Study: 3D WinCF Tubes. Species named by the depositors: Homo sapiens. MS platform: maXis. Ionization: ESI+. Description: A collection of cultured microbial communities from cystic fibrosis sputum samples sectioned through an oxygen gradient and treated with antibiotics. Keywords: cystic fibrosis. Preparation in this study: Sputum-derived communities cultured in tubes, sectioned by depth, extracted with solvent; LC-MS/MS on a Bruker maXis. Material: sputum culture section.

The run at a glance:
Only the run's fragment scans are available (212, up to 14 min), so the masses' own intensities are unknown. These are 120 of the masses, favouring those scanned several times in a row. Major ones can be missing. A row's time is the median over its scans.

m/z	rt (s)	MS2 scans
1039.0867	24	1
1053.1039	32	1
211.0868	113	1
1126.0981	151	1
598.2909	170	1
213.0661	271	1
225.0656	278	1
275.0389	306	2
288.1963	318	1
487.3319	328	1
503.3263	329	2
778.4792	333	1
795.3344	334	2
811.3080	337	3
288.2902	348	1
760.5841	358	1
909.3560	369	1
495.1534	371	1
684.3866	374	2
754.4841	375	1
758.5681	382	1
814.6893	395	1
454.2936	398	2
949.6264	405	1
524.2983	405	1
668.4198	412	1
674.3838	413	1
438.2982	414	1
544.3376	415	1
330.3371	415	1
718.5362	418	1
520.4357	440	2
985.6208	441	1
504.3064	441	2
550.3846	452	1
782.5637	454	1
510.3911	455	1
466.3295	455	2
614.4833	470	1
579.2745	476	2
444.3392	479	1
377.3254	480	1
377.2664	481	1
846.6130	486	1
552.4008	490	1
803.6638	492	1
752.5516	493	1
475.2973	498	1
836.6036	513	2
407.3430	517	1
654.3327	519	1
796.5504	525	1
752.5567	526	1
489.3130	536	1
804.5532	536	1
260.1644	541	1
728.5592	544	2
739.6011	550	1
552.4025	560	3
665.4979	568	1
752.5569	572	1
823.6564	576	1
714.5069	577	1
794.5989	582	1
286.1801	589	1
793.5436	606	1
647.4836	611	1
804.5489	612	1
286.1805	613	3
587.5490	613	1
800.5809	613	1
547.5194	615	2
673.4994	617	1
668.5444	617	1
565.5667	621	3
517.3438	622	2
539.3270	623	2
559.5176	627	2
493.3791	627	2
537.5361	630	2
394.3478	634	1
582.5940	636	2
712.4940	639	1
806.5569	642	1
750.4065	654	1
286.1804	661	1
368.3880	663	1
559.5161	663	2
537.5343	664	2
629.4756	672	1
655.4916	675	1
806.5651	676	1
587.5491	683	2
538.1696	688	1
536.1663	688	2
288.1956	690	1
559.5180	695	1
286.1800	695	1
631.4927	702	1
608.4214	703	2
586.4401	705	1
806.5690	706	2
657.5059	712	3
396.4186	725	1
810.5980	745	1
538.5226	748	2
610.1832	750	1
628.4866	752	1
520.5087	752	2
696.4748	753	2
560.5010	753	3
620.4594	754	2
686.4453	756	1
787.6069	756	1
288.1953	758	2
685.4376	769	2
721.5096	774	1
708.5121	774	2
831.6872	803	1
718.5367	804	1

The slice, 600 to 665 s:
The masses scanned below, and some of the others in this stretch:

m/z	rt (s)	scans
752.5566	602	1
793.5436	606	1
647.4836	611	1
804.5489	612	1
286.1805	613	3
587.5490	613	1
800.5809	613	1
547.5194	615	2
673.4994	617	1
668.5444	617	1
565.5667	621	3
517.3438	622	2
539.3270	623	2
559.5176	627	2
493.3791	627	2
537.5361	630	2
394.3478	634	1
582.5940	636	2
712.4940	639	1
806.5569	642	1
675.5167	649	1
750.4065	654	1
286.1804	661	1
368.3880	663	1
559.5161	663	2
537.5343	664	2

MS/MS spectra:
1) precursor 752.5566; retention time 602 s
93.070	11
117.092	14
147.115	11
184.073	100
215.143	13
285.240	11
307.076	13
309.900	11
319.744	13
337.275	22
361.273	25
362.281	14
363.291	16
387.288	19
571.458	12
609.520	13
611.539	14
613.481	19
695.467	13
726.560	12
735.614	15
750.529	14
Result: Peaks explained: 387.288 C25H39O3+, 361.273 C23H37O3+. Ion formula probably C43H79NO7P+. Likely class: Glycerophospholipids.

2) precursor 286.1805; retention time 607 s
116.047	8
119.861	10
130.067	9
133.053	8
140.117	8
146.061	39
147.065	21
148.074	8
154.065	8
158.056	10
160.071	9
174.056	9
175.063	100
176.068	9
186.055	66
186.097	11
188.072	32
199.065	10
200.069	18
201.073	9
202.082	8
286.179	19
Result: Likely formula C18H23NO2 ([M+H]+, ion C18H24NO2+). This scan alone may not settle the call.
Candidates for C18H23NO2 [M+H]+, with the chance of each: 1-hydroxy-2-(non-1-en-1-yl)quinolin-4-one, CCCCCCCC=Cc1cc(=O)c2ccccc2n1O 12%; other 88%

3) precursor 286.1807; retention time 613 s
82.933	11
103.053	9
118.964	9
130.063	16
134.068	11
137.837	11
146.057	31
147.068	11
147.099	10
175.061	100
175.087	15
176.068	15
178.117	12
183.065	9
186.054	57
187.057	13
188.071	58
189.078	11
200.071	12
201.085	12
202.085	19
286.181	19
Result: Assigned product ions: 202.085 C12H12NO2+, 188.071 C11H10NO2+, 186.054 C11H8NO2+. Likely formula C18H23NO2 ([M+H]+, ion C18H24NO2+).
Candidates for C18H23NO2 [M+H]+, with the chance of each: 1-hydroxy-2-(non-1-en-1-yl)quinolin-4-one, CCCCCCCC=Cc1cc(=O)c2ccccc2n1O 15%; other 85%

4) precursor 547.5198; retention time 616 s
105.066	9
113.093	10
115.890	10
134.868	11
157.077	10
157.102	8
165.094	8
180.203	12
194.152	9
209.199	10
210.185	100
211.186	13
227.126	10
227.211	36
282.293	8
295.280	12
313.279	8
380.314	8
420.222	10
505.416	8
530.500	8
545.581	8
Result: Ranked ion formulas (unconfirmed): C35H67N2O2+ 0.22. By mass alone: 157.102 C12H13+.

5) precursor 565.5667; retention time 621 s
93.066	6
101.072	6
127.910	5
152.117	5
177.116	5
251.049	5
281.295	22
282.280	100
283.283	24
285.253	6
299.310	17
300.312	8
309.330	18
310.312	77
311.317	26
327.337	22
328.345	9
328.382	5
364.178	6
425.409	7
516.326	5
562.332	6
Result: Peaks explained: 425.409 C26H53N2O2+, 327.337 C20H43N2O+, 310.312 C20H40NO+, 282.280 C18H36NO+, 281.295 C18H37N2+, 101.072 C4H9N2O+. Likely N-[2-(hexadecanoylamino)ethyl]octadecanamide, CCCCCCCCCCCCCCCCCC(=O)NCCNC(=O)CCCCCCCCCCCCCCC or a close isomer (C36H72N2O2, [M+H]+). Likely class: Fatty Acyls.

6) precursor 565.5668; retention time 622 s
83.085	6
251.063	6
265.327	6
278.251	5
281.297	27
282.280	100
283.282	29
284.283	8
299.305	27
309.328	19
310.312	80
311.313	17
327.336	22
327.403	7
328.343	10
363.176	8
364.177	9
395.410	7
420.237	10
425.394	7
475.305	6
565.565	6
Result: Ion formula probably C36H73N2O2+.

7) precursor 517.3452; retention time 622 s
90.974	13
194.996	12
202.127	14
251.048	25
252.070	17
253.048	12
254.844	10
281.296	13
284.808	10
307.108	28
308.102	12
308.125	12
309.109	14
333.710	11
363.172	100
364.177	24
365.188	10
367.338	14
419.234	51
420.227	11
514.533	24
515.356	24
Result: Likely formula C31H49O4P ([M+H]+, ion C31H50O4P+). Likely class: Organic phosphoric acids and derivatives. This scan alone may not settle the call.
Candidates for C31H49O4P [M+H]+, with the chance of each: CC(C)OP(=O)(Oc1ccc(C(C)(C)C)cc1C(C)(C)C)Oc1ccc(C(C)(C)C)cc1C(C)(C)C (in silico) 13%; CCCOP(=O)(Oc1ccc(C(C)(C)C)cc1C(C)(C)C)Oc1ccc(C(C)(C)C)cc1C(C)(C)C (in silico) 6%; other 81%

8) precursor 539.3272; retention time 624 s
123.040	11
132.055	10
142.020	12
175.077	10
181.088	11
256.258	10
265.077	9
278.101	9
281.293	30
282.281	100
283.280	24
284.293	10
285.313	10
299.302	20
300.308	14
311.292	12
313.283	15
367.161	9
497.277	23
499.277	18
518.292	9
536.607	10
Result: Comes out with scan 7, and the two masses fit one molecule, C31H49O4P, as [M+H]+ there and [M+Na]+ here. That would make the ion C31H49NaO4P+.

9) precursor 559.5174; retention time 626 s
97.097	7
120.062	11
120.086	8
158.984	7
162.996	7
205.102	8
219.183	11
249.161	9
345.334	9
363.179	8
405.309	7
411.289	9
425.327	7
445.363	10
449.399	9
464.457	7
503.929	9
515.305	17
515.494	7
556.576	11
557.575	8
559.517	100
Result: Ion formula probably C34H68N2NaO2+. Another ion of the same compound would help confirm this.

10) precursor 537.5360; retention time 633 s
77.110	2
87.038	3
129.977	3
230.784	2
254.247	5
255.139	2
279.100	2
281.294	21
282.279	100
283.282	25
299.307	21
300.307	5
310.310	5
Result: Tentatively N-[2-(hexadecanoylamino)ethyl]hexadecanamide, CCCCCCCCCCCCCCCC(=O)NCCNC(=O)CCCCCCCCCCCCCCC or a related isomer (C34H68N2O2, [M+H]+). Likely class: Fatty Acyls.

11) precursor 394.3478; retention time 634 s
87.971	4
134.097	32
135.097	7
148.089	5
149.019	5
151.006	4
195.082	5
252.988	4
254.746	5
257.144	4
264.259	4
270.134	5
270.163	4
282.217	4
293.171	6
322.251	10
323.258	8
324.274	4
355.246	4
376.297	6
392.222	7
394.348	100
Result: Peaks explained: 322.251 C23H32N+, 134.097 C9H12N+. Tentatively DODPA, CC(C)(C)CC(C)(C)c1ccc(Nc2ccc(C(C)(C)CC(C)(C)C)cc2)cc1 or a related isomer (C28H43N, [M+H]+).

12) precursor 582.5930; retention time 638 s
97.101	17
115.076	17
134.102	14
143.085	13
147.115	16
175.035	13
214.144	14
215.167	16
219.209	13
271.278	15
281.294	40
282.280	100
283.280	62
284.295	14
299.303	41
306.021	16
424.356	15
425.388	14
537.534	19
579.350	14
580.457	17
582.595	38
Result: Composition C36H76N3O2+; not identified further. Another ion of the same compound would help confirm this.

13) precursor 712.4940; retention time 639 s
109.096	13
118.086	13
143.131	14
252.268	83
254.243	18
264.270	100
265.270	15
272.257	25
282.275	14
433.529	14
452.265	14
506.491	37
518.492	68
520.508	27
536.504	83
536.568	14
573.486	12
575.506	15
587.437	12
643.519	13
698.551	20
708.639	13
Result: Ranked ion formulas (unconfirmed): C39H71NO8P+ 0.15. By mass alone: 118.086 C5H12NO2+.

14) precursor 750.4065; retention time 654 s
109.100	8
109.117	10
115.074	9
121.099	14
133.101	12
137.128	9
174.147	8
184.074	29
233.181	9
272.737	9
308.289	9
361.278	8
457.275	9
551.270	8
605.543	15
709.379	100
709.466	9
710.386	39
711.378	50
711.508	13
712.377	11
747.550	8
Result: By mass alone: 133.101 C10H13+.

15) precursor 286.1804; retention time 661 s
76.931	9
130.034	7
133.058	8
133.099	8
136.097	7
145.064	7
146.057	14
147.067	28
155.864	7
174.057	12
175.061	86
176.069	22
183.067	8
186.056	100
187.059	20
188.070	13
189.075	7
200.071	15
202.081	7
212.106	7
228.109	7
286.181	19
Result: Assigned product ions: 212.106 C14H14NO+, 200.071 C12H10NO2+, 188.070 C11H10NO2+, 176.069 C10H10NO2+, 145.064 C10H9O+. Likely formula C18H23NO2 ([M+H]+, ion C18H24NO2+). Likely class: Quinolines and derivatives.
Candidates for C18H23NO2 [M+H]+, with the chance of each: 1-hydroxy-2-(non-1-en-1-yl)quinolin-4-one, CCCCCCCC=Cc1cc(=O)c2ccccc2n1O 20%; 1-hydroxy-2-[(E)-non-2-enyl]quinolin-4-one, CCCCCCC=CCc1cc(=O)c2ccccc2n1O 10%; other 70%

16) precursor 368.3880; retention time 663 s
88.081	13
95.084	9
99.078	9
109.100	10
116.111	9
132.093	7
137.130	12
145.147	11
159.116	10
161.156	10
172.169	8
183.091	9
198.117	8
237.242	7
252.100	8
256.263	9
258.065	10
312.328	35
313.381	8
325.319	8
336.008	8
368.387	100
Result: Ion formula probably C24H50NO+. This scan alone may not settle the call.

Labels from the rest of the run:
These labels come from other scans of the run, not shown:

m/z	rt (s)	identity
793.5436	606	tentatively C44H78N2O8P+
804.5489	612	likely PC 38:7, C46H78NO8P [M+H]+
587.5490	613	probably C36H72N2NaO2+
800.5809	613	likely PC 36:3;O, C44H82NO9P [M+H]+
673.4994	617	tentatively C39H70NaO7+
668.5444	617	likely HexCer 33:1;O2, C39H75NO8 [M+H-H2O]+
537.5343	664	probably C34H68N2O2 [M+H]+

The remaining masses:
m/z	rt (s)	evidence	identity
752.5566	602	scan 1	tentatively C43H79NO7P+
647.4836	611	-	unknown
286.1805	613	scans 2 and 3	probably C18H23NO2 [M+H]+
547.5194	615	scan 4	unknown
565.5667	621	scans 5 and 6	likely N-[2-(hexadecanoylamino)ethyl]octadecanamide or an isomer, C36H72N2O2 [M+H]+, usually a lab contaminant
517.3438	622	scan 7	probably C31H49O4P [M+H]+
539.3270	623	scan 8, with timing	probably [M+Na]+ of the molecule that gives 517.3438 (C31H49O4P)
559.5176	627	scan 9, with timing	probably [M+Na]+ of the molecule that gives 537.5361 (tentatively N-[2-(hexadecanoylamino)ethyl]hexadecanamide or an isomer), usually a lab contaminant
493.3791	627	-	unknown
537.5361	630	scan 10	tentatively N-[2-(hexadecanoylamino)ethyl]hexadecanamide or an isomer, C34H68N2O2 [M+H]+, usually a lab contaminant
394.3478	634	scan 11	tentatively DODPA or an isomer, C28H43N [M+H]+, usually a lab contaminant
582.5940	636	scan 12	probably C36H76N3O2+
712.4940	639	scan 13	unknown
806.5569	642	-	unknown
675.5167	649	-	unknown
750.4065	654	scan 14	unknown
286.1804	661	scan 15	probably C18H23NO2 [M+H]+
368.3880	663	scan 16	tentatively C24H50NO+
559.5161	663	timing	probably [M+Na]+ of the molecule that gives 537.5343 (C34H68N2O2)

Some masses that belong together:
- At 622 s, 2 masses probably come from one molecule, C31H49O4P: 517.3438 [M+H]+ and 539.3270 [M+Na]+.
- At 630 s, 2 masses probably come from one molecule, tentatively N-[2-(hexadecanoylamino)ethyl]hexadecanamide or an isomer (C34H68N2O2), usually a lab contaminant: 537.5361 [M+H]+ and 559.5176 [M+Na]+.
- At 664 s, 2 masses probably come from one molecule, C34H68N2O2: 537.5343 [M+H]+ and 559.5161 [M+Na]+.